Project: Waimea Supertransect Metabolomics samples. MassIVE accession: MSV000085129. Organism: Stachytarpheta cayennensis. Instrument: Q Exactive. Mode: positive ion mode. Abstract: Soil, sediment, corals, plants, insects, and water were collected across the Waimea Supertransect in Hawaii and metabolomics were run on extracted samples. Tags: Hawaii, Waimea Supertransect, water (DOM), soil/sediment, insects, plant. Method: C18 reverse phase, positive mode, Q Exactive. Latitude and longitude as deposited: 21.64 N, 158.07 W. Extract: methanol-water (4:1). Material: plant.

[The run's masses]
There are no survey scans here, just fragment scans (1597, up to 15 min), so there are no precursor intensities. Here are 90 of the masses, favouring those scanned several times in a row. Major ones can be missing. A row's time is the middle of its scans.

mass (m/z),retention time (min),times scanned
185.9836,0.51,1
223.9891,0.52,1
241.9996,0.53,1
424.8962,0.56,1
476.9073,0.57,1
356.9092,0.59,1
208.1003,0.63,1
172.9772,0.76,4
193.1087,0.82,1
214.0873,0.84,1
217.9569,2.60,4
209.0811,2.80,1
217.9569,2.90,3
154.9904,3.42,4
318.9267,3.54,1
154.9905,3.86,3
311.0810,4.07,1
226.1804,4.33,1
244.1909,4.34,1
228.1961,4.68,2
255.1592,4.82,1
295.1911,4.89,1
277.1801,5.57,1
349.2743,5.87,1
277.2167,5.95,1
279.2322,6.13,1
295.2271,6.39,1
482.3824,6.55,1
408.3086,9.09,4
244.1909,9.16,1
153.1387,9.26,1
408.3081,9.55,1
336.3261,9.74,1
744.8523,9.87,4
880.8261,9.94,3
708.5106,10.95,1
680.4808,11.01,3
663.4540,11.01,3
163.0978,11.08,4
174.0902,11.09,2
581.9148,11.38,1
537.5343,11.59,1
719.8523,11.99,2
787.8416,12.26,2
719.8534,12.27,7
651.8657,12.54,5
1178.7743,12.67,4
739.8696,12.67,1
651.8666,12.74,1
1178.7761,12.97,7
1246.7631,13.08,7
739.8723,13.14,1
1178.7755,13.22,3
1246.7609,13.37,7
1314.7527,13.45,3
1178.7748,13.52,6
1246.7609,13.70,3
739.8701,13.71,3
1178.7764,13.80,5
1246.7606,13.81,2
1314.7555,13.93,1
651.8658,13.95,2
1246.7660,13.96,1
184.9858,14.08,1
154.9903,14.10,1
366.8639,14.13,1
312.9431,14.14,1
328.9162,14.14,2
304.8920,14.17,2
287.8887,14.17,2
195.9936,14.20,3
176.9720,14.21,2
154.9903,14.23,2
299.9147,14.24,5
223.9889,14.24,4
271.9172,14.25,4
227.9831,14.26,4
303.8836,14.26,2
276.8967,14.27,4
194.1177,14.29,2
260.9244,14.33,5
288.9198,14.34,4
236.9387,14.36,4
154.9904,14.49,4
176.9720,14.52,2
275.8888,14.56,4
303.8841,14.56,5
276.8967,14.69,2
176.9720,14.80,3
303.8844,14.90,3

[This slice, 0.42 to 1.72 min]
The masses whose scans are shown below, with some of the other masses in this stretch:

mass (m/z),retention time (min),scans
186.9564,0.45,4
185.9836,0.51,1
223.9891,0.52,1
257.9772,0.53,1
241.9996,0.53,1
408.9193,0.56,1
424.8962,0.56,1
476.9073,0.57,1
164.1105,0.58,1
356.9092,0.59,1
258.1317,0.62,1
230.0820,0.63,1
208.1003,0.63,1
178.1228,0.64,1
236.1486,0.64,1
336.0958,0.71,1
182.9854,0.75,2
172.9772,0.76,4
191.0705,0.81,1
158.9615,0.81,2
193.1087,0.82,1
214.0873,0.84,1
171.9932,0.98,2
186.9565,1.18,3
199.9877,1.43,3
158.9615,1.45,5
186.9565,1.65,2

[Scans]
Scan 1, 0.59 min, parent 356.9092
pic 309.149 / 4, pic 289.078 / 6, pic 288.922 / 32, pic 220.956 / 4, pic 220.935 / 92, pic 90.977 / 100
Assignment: Likely inorganic or metal-containing ion. This scan alone may not settle the call.

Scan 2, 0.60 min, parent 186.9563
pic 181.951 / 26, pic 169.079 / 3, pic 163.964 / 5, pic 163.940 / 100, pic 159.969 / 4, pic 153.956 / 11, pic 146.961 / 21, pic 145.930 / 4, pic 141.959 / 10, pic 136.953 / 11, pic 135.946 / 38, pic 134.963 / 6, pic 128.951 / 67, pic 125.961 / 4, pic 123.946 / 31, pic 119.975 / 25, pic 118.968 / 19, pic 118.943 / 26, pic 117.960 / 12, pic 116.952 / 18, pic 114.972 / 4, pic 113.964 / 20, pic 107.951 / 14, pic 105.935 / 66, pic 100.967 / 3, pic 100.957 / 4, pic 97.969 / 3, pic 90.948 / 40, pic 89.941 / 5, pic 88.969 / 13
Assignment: Likely inorganic or metal-containing ion.

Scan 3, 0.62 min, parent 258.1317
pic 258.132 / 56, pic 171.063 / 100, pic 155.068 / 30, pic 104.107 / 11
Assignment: Likely formula C10H21NO5 ([M+Na]+, ion C10H21NNaO5+). Another ion of the same compound would help confirm this.
Assigned peaks: 258.132 = precursor; 171.063 = C6H12NaO4+ loss of C4H9NO; 155.068 = C6H12NaO3+; 104.107 = C5H14NO+

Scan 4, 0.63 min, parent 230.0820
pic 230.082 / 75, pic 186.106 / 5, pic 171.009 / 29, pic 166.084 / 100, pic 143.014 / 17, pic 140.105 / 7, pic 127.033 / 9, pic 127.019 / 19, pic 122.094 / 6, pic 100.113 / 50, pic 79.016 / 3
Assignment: Likely formula C8H17NO3S ([M+Na]+, ion C8H17NNaO3S+). Likely class: Carboxylic acids and derivatives.
Assigned peaks: 230.082 = precursor; 171.009 = C5H8NaO3S+ loss of C3H9N; 166.084 = C7H13NNaO2+ loss of CH4OS; 143.014 = C4H8NaO2S+ loss of C4H9NO; 140.105 = C6H15NNaO+ loss of C2H2O2S; 127.019 = C4H8NaOS+; 122.094 = C6H13NNa+; 100.113 = C6H14N+

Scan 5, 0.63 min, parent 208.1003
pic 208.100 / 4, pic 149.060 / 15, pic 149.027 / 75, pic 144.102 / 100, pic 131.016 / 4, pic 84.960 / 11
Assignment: Elutes with scan 4, and the two masses fit one molecule, C8H17NO3S, as [M+Na]+ there and [M+H]+ here. So this ion is probably C8H18NO3S+.
Assigned peaks: 208.100 = precursor; 149.027 = C5H9O3S+ loss of C3H9N; 144.102 = C7H14NO2+ loss of CH4OS; 131.016 = C5H7O2S+

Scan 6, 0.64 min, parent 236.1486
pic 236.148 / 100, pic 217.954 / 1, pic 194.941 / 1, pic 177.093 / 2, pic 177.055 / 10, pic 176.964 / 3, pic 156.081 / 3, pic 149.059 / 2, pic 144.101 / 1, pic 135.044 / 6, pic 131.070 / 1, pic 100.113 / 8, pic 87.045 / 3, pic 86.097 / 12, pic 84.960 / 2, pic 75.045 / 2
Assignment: No confident formula. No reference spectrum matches.

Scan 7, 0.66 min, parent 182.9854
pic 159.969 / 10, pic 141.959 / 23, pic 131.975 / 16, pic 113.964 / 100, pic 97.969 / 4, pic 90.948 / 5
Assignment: Likely inorganic or metal-containing ion.

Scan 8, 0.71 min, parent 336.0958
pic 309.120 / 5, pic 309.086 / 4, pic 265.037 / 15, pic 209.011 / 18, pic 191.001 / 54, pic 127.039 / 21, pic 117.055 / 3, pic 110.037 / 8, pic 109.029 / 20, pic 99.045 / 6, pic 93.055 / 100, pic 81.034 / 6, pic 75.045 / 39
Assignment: Tentatively O=S(=O)(O)CC1OC(OCC(O)CO)C(O)C(O)C1O or a related isomer (C9H18O10S, [M+NH4]+).
Assigned peaks: 265.037 = C9H13O7S+; 209.011 = C6H9O6S+; 191.001 = C6H7O5S+; 127.039 = C6H7O3+; 109.029 = C6H5O2+; 99.045 = C5H7O2+; 93.055 = C3H9O3+; 81.034 = C5H5O+; 75.045 = C3H7O2+

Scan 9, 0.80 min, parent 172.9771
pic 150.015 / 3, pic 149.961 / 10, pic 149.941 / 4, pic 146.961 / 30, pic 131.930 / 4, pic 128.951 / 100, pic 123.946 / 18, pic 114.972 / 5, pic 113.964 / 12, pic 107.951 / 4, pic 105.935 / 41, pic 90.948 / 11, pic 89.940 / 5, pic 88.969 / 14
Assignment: Likely inorganic or metal-containing ion.

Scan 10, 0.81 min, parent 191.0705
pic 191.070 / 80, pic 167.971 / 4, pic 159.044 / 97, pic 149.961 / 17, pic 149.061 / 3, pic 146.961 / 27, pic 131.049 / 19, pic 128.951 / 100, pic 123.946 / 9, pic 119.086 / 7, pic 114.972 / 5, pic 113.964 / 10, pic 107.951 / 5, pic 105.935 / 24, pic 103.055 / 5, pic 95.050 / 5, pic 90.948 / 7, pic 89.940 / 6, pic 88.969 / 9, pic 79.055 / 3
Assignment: The ion is C11H11O3+.

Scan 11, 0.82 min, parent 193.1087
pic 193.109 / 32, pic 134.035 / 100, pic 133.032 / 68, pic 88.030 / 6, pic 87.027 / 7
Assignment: The ion is C8H18NO2S+. The selected precursor is its M+1 isotope peak.

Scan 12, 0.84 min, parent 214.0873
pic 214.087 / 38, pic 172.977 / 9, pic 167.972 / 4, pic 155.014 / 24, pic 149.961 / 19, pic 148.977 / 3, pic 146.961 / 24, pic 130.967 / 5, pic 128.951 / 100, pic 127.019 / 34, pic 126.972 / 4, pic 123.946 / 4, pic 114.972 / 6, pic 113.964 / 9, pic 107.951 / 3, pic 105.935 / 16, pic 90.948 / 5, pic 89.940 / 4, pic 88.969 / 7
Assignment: Reads as iron adduct ion (FeC7H18N4+).

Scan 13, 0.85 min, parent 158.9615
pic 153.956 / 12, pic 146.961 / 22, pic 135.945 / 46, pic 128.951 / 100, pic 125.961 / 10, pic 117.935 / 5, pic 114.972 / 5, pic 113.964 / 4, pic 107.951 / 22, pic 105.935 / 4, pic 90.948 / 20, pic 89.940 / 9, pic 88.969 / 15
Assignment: Likely salt cluster ion.

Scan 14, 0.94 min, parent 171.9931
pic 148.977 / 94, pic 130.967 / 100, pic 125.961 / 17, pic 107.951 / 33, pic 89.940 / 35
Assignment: Likely inorganic or metal-containing ion.

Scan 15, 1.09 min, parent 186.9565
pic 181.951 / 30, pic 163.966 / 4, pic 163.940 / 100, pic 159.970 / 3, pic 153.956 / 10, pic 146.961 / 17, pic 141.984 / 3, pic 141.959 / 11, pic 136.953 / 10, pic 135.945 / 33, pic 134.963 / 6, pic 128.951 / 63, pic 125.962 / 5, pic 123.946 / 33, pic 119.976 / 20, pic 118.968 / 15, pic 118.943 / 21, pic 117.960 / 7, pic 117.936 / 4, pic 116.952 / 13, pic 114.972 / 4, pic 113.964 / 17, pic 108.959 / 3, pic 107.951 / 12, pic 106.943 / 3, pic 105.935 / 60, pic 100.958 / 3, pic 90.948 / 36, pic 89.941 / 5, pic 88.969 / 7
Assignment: Likely inorganic or metal-containing ion.

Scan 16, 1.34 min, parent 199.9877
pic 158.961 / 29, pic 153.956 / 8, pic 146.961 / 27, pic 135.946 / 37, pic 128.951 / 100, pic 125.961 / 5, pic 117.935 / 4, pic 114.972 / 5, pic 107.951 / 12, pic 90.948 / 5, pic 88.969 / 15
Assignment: Likely inorganic or metal-containing ion.

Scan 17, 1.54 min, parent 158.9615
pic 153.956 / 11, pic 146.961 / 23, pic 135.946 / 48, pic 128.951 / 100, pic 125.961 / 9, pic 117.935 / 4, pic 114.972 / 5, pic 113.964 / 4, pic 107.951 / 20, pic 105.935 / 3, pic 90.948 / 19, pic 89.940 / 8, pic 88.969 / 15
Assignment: Likely salt cluster ion.

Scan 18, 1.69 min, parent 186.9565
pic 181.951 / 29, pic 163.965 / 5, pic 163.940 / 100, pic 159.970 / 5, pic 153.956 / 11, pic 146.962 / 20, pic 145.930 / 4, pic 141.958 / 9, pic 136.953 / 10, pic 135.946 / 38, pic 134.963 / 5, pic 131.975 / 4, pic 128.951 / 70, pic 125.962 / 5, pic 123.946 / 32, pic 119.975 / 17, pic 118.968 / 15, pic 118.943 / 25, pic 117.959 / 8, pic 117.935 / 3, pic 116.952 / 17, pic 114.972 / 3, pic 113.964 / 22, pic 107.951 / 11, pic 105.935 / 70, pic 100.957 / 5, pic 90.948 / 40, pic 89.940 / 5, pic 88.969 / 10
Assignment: Likely inorganic or metal-containing ion.

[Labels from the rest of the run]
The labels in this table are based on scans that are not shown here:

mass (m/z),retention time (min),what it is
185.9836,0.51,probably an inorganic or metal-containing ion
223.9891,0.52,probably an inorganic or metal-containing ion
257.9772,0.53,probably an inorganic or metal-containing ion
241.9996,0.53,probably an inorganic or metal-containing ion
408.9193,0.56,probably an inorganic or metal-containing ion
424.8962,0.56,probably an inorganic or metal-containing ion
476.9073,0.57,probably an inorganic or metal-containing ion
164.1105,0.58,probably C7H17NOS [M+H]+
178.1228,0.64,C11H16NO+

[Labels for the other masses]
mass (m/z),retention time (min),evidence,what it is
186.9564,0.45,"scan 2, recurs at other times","probably an inorganic or metal-containing ion (perhaps background, or a peak's tail)"
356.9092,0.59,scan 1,probably an inorganic or metal-containing ion
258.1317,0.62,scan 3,probably C10H21NO5 [M+Na]+
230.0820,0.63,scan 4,probably C8H17NO3S [M+Na]+
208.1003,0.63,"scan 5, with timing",probably [M+H]+ of the molecule that gives 230.0820 (C8H17NO3S)
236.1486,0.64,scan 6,unknown
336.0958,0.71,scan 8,"tentatively O=S(=O)(O)CC1OC(OCC(O)CO)C(O)C(O)C1O or an isomer, C9H18O10S [M+NH4]+"
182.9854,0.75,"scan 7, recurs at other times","probably an inorganic or metal-containing ion (perhaps background, or a peak's tail)"
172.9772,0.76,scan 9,probably an inorganic or metal-containing ion
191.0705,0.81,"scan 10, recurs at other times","probably C11H11O3+ (perhaps background, or a peak's tail)"
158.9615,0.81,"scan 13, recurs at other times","probably a salt cluster ion (perhaps background, or a peak's tail)"
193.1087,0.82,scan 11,perhaps an isotope peak of C8H18NO2S+
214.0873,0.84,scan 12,probably an iron adduct ion
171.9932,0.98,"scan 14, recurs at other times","probably an inorganic or metal-containing ion (perhaps background, or a peak's tail)"
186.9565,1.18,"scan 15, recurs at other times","probably an inorganic or metal-containing ion (perhaps background, or a peak's tail)"
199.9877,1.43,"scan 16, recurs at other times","probably an inorganic or metal-containing ion (perhaps background, or a peak's tail)"
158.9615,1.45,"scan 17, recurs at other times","probably a salt cluster ion (perhaps background, or a peak's tail)"
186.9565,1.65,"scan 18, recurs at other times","probably an inorganic or metal-containing ion (perhaps background, or a peak's tail)"

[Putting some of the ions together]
- At 0.63 min, 2 masses probably come from one molecule, C8H17NO3S: 230.0820 [M+Na]+ and 208.1003 [M+H]+.